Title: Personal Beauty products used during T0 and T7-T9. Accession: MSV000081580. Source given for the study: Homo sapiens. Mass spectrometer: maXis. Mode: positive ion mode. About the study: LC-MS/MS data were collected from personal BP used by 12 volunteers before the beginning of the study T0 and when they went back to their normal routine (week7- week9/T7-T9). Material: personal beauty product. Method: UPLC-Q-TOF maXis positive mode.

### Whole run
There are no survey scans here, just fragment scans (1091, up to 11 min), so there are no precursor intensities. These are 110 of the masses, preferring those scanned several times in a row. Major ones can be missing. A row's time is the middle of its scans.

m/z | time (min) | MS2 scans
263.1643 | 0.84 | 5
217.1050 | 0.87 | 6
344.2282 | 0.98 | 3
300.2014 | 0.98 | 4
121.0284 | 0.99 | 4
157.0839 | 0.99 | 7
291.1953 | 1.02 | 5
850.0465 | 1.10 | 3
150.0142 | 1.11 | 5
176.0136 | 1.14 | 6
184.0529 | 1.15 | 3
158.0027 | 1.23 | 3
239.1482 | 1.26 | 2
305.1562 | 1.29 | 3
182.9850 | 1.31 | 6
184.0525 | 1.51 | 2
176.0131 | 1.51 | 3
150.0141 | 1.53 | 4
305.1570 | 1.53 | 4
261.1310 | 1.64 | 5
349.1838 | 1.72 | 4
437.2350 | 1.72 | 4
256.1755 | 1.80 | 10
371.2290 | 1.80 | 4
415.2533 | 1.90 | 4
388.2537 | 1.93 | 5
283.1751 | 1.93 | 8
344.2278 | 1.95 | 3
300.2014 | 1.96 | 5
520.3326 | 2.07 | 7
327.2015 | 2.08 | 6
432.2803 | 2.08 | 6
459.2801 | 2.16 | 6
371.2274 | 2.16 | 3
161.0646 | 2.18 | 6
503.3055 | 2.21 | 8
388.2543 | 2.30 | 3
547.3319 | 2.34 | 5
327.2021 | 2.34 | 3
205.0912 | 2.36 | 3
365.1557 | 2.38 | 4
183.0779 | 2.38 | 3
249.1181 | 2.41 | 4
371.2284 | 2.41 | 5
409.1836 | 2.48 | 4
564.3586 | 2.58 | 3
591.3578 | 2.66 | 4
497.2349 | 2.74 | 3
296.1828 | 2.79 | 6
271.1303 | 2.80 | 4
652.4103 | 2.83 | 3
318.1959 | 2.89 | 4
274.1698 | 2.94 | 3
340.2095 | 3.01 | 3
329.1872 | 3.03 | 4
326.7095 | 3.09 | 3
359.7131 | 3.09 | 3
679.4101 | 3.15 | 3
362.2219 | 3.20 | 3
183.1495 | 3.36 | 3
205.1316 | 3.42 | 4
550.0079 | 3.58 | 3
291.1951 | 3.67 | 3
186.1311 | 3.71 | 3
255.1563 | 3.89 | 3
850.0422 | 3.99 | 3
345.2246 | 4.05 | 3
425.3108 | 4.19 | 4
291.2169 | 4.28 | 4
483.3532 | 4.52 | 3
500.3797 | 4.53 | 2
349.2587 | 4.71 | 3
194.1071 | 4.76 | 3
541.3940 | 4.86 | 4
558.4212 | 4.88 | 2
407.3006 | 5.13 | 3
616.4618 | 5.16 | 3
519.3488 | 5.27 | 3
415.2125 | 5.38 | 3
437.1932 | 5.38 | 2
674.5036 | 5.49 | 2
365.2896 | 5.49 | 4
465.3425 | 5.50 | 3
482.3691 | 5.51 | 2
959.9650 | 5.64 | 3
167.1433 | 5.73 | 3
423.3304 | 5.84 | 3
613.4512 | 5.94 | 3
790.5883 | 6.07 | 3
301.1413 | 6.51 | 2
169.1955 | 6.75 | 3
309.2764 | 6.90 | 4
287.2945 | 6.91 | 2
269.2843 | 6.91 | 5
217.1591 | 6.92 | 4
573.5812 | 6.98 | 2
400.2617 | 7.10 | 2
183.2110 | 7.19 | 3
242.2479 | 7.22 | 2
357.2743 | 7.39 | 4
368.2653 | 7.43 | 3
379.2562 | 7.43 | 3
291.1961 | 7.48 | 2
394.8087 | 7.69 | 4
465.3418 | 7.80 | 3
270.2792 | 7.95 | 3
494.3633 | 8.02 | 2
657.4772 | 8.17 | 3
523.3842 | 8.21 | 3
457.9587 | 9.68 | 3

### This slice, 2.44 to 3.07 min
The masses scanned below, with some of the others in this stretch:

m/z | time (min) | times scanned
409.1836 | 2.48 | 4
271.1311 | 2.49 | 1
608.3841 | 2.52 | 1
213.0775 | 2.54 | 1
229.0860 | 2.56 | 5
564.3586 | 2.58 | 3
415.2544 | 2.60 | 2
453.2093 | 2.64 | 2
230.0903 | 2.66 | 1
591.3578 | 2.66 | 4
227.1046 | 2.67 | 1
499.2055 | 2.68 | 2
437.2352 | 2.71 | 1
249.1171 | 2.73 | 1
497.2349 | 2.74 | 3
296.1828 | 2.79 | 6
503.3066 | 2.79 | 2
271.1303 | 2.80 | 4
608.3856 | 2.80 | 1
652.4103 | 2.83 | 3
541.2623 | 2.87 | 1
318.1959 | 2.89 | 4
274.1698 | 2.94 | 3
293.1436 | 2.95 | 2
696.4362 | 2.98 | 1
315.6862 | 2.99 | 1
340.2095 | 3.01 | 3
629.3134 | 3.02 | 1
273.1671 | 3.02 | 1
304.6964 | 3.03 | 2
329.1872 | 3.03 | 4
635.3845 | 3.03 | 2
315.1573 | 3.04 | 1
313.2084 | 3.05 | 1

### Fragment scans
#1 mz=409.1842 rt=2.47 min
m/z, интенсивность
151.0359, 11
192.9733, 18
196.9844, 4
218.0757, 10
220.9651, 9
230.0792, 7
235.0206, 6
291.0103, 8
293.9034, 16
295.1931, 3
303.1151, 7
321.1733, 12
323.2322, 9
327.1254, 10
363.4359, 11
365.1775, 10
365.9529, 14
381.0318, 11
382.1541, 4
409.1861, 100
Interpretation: Ion formula C16H34KO9+; adduct and structure open. This ion alone may not settle the call.

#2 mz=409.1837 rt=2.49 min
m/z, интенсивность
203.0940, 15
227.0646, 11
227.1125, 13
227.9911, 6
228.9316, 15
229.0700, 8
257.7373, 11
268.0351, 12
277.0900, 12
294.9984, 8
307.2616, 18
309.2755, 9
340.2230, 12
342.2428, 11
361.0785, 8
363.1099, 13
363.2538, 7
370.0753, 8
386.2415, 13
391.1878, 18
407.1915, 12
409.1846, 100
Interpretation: Ion formula C16H34KO9+; adduct and structure open. This ion alone may not settle the call. Some main peaks are unassigned, so the spectrum may be mixed.

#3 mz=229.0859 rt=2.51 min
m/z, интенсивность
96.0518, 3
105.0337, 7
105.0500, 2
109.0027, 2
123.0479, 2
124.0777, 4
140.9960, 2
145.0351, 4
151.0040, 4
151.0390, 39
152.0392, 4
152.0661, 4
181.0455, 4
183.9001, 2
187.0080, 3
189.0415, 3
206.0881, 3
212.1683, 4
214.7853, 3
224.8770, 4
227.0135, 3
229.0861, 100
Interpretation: Ion formula C14H13O3+; adduct and structure open. (p = 0.93).
Ranked candidates for C14H12O3 [M+H]+: Salicylic acid p-tolyl ester, Cc1ccc(OC(=O)c2ccccc2O)cc1: 0.17; oxybenzone, COc1ccc(C(=O)c2ccccc2)c(O)c1: 0.11; none of these: 0.72

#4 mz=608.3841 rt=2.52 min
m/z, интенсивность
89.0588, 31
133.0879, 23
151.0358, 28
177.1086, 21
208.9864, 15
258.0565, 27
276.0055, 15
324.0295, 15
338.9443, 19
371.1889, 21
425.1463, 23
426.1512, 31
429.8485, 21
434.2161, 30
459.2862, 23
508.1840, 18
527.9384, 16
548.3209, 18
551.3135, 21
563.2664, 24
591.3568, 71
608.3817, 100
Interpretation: Tentative composition C26H58NO14+. A better scan would help confirm this.

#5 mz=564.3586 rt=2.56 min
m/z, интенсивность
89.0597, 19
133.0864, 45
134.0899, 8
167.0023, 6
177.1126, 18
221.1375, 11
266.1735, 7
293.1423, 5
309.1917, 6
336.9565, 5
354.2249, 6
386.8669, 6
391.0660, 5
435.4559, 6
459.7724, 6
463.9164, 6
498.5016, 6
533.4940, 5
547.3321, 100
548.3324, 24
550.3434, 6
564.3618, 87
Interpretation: [M+NH4]+ of C24H50O13, probably dodecaethylene glycol, OCCOCCOCCOCCOCCOCCOCCOCCOCCOCCOCCOCCO. (p = 0.85).
Ranked candidates for C24H50O13 [M+NH4]+: dodecaethylene glycol, OCCOCCOCCOCCOCCOCCOCCOCCOCCOCCOCCOCCO: 0.85; none of these: 0.15

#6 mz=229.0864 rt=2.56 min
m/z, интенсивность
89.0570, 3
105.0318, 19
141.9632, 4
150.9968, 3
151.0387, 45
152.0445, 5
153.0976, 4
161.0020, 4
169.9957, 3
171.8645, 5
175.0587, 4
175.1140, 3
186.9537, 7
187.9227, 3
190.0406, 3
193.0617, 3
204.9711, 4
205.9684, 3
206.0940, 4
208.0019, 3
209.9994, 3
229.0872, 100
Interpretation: [M+H]+ of C14H12O3; a weak lead is oxybenzone, COc1ccc(C(=O)c2ccccc2)c(O)c1 or something close to it. (p = 0.61). Class: Benzene and substituted derivatives.
Ranked candidates for C14H12O3 [M+H]+: oxybenzone, COc1ccc(C(=O)c2ccccc2)c(O)c1: 0.44; (2-hydroxy-5-methoxyphenyl)-phenylmethanone, COc1ccc(O)c(C(=O)c2ccccc2)c1: 0.08; (4-hydroxy-3-methoxyphenyl)-phenylmethanone, COc1cc(C(=O)c2ccccc2)ccc1O: 0.03; none of these: 0.45

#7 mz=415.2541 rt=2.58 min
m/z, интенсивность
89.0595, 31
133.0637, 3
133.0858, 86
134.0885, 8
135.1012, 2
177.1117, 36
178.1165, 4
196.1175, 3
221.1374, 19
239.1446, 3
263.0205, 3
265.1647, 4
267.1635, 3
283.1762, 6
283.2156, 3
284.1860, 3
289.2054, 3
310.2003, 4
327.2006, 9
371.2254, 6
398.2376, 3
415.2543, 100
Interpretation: Level 2: Nonaethylene glycol | C18H38O10 | [M+H]+ | OCCOCCOCCOCCOCCOCCOCCOCCOCCO. Class: Organooxygen compounds.

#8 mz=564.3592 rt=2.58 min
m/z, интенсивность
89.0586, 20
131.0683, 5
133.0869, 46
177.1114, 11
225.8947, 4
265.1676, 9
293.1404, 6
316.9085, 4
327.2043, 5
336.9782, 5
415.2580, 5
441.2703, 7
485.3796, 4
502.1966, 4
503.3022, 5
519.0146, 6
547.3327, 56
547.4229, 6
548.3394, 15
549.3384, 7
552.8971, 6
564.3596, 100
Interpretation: [M+NH4]+ of C24H50O13, probably dodecaethylene glycol, OCCOCCOCCOCCOCCOCCOCCOCCOCCOCCOCCOCCO. (p = 0.78). Class: Organooxygen compounds.
Ranked candidates for C24H50O13 [M+NH4]+: dodecaethylene glycol, OCCOCCOCCOCCOCCOCCOCCOCCOCCOCCOCCOCCO: 0.78; none of these: 0.22

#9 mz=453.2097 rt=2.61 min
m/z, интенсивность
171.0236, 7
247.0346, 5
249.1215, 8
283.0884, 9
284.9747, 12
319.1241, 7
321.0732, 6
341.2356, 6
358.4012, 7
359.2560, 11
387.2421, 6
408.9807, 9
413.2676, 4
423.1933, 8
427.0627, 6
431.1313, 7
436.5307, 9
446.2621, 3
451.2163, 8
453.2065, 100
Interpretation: Elutes with scan 7, and the two masses fit one molecule, C18H38O10, as [M+H]+ there and [M+K]+ here. So this ion is probably C18H38KO10+.

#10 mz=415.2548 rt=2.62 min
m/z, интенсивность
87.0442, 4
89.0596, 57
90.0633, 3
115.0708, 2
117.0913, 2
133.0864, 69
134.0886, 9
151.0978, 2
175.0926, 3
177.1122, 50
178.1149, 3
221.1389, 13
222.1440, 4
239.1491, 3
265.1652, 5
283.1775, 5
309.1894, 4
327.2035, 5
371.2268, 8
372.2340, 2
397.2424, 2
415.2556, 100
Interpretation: [M+H]+, C18H38O10, OCCOCCOCCOCCOCCOCCOCCOCCOCCO, Nonaethylene glycol [level 2]

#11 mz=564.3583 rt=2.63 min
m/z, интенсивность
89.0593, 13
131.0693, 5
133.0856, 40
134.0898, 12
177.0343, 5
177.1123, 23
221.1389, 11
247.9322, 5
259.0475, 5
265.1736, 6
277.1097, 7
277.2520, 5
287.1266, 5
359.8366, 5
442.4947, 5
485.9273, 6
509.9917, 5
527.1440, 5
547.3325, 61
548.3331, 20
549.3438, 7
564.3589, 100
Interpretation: [M+NH4]+ of C24H50O13, probably dodecaethylene glycol, OCCOCCOCCOCCOCCOCCOCCOCCOCCOCCOCCOCCO. (p = 0.85). Class: Organooxygen compounds.
Ranked candidates for C24H50O13 [M+NH4]+: dodecaethylene glycol, OCCOCCOCCOCCOCCOCCOCCOCCOCCOCCOCCOCCO: 0.85; none of these: 0.15

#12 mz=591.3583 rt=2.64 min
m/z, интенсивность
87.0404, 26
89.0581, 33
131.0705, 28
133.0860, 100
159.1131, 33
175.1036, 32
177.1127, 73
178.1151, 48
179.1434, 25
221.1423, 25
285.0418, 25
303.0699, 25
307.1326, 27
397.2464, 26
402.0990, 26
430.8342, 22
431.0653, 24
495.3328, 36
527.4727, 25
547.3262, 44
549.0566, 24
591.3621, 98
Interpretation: [M+H]+ of C26H54O14, probably HO-PEG13-OH, OCCOCCOCCOCCOCCOCCOCCOCCOCCOCCOCCOCCOCCO.

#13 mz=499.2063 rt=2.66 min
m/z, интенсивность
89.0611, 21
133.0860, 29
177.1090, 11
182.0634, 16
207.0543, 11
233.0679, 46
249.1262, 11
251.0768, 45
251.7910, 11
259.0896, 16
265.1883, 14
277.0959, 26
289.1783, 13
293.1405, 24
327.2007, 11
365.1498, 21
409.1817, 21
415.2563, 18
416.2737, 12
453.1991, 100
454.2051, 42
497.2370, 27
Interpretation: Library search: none. No confident formula. Losses from the precursor: CH2O2 to 453.1991. Low-mass fragments fit 89.0611 C4H9O2+.

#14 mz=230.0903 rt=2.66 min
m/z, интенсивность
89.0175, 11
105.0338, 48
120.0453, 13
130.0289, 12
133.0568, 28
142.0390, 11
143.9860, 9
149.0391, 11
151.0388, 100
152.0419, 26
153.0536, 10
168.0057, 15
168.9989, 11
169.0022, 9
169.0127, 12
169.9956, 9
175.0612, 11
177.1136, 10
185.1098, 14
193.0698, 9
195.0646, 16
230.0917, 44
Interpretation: Tentative composition C14H13O3+. What was isolated is the M+1 isotope of that ion.

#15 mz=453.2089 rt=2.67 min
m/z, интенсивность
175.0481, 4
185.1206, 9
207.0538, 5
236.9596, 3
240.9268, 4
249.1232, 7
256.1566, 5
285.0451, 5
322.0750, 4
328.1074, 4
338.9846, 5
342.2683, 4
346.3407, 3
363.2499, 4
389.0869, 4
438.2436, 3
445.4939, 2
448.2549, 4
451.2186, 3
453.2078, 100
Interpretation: Appears at about the same time as scan 7, and together they fit one molecule, C18H38O10, as [M+H]+ there and [M+K]+ here. So this ion is probably C18H38KO10+.

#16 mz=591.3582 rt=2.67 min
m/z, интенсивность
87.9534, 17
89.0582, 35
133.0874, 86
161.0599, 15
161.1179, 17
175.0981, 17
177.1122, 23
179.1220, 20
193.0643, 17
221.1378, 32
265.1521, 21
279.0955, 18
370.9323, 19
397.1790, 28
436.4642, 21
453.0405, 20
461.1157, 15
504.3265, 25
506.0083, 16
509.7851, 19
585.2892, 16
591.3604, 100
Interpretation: Tentative composition C26H55O14+.

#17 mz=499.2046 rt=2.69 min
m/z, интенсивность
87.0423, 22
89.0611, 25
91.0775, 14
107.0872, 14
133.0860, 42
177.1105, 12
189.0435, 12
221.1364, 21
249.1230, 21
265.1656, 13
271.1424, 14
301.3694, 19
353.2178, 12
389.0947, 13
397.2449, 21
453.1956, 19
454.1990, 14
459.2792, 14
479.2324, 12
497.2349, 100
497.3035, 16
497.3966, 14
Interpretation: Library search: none. No confident formula. Losses from the precursor: CH2O2 to 453.1956. Low-mass fragments fit 89.0611 C4H9O2+.

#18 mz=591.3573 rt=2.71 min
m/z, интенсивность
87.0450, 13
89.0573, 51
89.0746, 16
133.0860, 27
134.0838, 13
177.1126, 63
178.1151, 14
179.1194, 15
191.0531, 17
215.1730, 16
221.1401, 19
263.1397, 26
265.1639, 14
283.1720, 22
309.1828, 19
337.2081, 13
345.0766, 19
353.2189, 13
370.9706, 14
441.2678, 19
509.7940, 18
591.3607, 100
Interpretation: Tentative composition C26H55O14+. A better scan would help confirm this.

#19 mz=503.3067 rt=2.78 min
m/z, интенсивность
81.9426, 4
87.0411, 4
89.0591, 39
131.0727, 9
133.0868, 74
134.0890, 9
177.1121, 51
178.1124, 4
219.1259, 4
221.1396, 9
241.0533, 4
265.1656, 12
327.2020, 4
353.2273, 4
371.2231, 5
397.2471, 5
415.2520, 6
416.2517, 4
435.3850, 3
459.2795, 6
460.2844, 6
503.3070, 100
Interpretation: Tentative: undecaethylene glycol (C22H46O12, [M+H]+), OCCOCCOCCOCCOCCOCCOCCOCCOCCOCCOCCO, or a close isomer. Compound class: Organooxygen compounds.

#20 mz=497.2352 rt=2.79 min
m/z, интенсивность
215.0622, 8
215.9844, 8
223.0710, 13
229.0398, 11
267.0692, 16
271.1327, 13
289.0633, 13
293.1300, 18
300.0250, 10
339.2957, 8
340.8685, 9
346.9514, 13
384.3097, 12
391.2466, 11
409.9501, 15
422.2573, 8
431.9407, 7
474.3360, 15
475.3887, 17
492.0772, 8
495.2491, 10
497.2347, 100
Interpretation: Tentative composition C20H42KO11+. This ion alone may not settle the call.

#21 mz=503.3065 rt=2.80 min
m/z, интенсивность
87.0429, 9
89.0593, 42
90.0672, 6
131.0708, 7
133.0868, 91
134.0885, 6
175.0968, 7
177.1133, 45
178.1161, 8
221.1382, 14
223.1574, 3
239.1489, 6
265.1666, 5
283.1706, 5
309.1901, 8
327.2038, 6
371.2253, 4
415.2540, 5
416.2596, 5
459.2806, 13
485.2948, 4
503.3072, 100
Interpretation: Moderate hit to undecaethylene glycol, OCCOCCOCCOCCOCCOCCOCCOCCOCCOCCOCCO; C22H46O12 as [M+H]+. The formula is firmer than the structure.

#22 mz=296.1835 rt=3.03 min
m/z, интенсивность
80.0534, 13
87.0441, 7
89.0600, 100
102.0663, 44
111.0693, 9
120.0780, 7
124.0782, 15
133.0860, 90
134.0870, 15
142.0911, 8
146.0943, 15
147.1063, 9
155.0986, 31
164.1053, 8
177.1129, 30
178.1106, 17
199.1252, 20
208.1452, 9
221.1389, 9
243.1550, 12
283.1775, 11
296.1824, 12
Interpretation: Tentative composition C14H27NNaO4+. This ion alone may not settle the call. (p = 0.69)

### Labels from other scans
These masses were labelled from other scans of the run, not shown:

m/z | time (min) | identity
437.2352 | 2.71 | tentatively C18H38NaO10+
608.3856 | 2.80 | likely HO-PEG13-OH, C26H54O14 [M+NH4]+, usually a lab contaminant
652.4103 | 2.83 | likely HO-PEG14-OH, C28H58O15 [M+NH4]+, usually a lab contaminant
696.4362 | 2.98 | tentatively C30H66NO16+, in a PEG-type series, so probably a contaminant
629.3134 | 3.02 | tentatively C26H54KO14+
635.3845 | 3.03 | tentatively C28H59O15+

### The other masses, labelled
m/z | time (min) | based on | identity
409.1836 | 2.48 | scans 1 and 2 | probably C16H34KO9+, in a PEG-type series, so probably a contaminant
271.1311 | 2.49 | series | probably a PEG-type polymer or detergent, one of a series 44.026 Da apart in neutral mass
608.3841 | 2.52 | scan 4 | tentatively C26H58NO14+, in a PEG-type series, so probably a contaminant
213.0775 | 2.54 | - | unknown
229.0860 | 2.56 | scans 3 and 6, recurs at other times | tentatively oxybenzone or an isomer, C14H12O3 [M+H]+ (perhaps background, or a peak's tail)
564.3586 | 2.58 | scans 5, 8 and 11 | likely dodecaethylene glycol, C24H50O13 [M+NH4]+, usually a lab contaminant
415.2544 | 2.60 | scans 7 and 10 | putatively Nonaethylene glycol, C18H38O10 [M+H]+, usually a lab contaminant
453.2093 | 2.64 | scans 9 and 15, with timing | probably [M+K]+ of the molecule that gives 415.2544 (putatively Nonaethylene glycol), usually a lab contaminant
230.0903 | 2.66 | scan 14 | perhaps an isotope peak of C14H13O3+
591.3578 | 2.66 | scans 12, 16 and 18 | likely HO-PEG13-OH, C26H54O14 [M+H]+, usually a lab contaminant
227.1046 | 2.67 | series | probably a PEG-type polymer or detergent, one of a series 44.026 Da apart in neutral mass
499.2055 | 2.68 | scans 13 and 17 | unknown
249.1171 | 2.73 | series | probably a PEG-type polymer or detergent, one of a series 44.026 Da apart in neutral mass
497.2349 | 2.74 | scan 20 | tentatively C20H42KO11+, in a PEG-type series, so probably a contaminant
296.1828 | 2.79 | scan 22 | tentatively C14H27NNaO4+, in a PEG-type series, so probably a contaminant
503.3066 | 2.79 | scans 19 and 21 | tentatively undecaethylene glycol or an isomer, C22H46O12 [M+H]+, usually a lab contaminant
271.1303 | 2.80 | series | probably a PEG-type polymer or detergent, one of a series 44.026 Da apart in neutral mass
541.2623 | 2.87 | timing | probably [M+K]+ of the molecule that gives 503.3066 (tentatively undecaethylene glycol or an isomer), usually a lab contaminant
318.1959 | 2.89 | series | probably a PEG-type polymer or detergent, one of a series 44.026 Da apart in neutral mass
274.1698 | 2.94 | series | probably a PEG-type polymer or detergent, one of a series 44.026 Da apart in neutral mass
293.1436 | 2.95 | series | probably a PEG-type polymer or detergent, one of a series 44.026 Da apart in neutral mass
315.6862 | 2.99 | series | probably a PEG-type polymer or detergent, one of a series 44.026 Da apart in neutral mass
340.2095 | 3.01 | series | probably a PEG-type polymer or detergent, one of a series 44.026 Da apart in neutral mass
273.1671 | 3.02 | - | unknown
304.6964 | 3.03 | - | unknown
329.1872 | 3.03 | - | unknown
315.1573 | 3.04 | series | probably a PEG-type polymer or detergent, one of a series 44.026 Da apart in neutral mass
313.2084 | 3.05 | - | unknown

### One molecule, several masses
- At 2.60 min, 2 masses probably come from one molecule, putatively Nonaethylene glycol (C18H38O10), usually a lab contaminant: 415.2544 [M+H]+ and 453.2093 [M+K]+.
- At 2.79 min, 2 masses probably come from one molecule, tentatively undecaethylene glycol or an isomer (C22H46O12), usually a lab contaminant: 503.3066 [M+H]+ and 541.2623 [M+K]+.